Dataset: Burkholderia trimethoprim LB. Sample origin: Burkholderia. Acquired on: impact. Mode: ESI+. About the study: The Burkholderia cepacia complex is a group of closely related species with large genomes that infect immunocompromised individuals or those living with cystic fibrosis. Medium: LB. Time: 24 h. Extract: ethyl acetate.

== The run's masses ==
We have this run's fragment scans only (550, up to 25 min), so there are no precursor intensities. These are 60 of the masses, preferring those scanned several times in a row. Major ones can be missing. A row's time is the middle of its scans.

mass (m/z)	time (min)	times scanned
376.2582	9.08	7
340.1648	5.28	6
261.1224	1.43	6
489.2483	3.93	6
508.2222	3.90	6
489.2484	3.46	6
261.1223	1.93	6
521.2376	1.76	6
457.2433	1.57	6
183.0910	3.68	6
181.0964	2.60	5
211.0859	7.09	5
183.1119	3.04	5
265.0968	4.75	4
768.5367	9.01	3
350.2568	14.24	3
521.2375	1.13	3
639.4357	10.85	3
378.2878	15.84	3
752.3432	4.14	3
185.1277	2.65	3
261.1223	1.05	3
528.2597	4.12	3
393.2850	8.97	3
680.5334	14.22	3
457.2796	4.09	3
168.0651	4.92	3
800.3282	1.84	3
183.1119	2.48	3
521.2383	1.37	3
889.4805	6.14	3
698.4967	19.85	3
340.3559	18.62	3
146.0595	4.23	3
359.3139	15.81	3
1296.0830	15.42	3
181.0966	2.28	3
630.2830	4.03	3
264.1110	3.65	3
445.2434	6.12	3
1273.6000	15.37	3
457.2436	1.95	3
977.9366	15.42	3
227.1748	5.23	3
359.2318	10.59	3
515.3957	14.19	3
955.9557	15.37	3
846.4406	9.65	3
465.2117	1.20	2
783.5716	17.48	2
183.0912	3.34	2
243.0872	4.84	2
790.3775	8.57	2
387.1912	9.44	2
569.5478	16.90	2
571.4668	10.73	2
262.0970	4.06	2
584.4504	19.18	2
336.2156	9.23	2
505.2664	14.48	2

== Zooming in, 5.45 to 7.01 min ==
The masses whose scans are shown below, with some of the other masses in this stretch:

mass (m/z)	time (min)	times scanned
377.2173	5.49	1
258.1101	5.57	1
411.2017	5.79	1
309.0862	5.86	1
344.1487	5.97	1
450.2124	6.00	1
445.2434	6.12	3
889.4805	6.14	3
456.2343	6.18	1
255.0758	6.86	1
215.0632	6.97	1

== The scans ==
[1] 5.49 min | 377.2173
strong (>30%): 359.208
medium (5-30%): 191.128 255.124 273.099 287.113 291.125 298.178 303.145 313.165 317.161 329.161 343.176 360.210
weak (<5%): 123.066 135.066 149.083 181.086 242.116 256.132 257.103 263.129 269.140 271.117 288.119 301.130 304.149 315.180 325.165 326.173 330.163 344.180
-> Tentative composition C19H29N4O4+. Estimated probability 0.68.
Annotated peaks: 149.083 C7H9N4+; 256.132 C16H18NO2+ (C3H11N3O2 lost); 303.145 C15H19N4O3+ (C4H10O lost); 313.165 C17H21N4O2+; 317.161 C16H21N4O3+ (C3H8O lost); 329.161 C17H21N4O3+; 343.176 C18H23N4O3+; 359.208 C19H27N4O3+ (H2O lost)

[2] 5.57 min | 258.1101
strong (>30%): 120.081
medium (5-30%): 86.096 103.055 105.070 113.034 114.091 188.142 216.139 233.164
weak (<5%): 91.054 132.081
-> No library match. No formula scored well. By mass alone: 120.081 C8H10N+, 114.091 C6H12NO+, 113.034 C4H5N2O2+, 105.070 C8H9+, 103.055 C8H7+, 86.096 C5H12N+. Often a marker: 120.081 (phenylalanine immonium); isomers are possible.

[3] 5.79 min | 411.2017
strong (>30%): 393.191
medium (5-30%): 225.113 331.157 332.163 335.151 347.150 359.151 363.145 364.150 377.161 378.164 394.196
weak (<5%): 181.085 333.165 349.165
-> C22H27N4O4+; most likely C22H26N4O4 as [M+H]+. No structure assigned. Estimated probability 0.70.
Annotated peaks: 225.113 C13H13N4+ (C9H14O4 lost); 347.150 C20H19N4O2+; 363.145 C20H19N4O3+; 377.161 C21H21N4O3+; 393.191 C22H25N4O3+ (H2O lost)

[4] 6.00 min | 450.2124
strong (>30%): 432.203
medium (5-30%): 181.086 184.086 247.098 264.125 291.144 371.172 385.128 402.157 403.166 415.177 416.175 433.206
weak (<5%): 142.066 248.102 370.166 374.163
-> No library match. No formula scored well. Precursor loses H2O to 432.203.

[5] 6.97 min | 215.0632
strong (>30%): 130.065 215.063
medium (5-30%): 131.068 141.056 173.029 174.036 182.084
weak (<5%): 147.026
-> [M+H]+ of C12H10N2S; best candidate, uncertain: 4-(1H-indol-3-yl)-2-methyl-1,3-thiazole, Cc1nc(-c2c[nH]c3ccccc23)cs1. Estimated probability 0.56.
Structure candidates for C12H10N2S [M+H]+, most likely first: 4-(1H-indol-3-yl)-2-methyl-1,3-thiazole, Cc1nc(-c2c[nH]c3ccccc23)cs1 (0.56); other (0.44)
Annotated peaks: 130.065 C9H8N+ (C3H3NS lost); 147.026 C9H7S+ (C3H4N2 lost); 174.036 C10H8NS+ (C2H3N lost); 215.063 C12H11N2S+ precursor

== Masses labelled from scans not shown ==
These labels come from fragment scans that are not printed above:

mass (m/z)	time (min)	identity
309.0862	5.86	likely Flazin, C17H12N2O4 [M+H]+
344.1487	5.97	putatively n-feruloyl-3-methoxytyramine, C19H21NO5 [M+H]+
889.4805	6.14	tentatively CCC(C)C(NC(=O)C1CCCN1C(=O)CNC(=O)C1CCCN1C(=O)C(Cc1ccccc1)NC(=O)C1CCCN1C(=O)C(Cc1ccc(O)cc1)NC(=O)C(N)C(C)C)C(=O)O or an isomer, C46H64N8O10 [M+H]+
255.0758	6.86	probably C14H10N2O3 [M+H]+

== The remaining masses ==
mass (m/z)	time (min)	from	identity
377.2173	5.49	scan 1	tentatively C19H29N4O4+
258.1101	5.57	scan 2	unlabelled
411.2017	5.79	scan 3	probably C22H26N4O4 [M+H]+
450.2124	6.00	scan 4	unlabelled
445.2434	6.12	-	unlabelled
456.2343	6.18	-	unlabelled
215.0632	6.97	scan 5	tentatively 4-(1H-indol-3-yl)-2-methyl-1,3-thiazole, C12H10N2S [M+H]+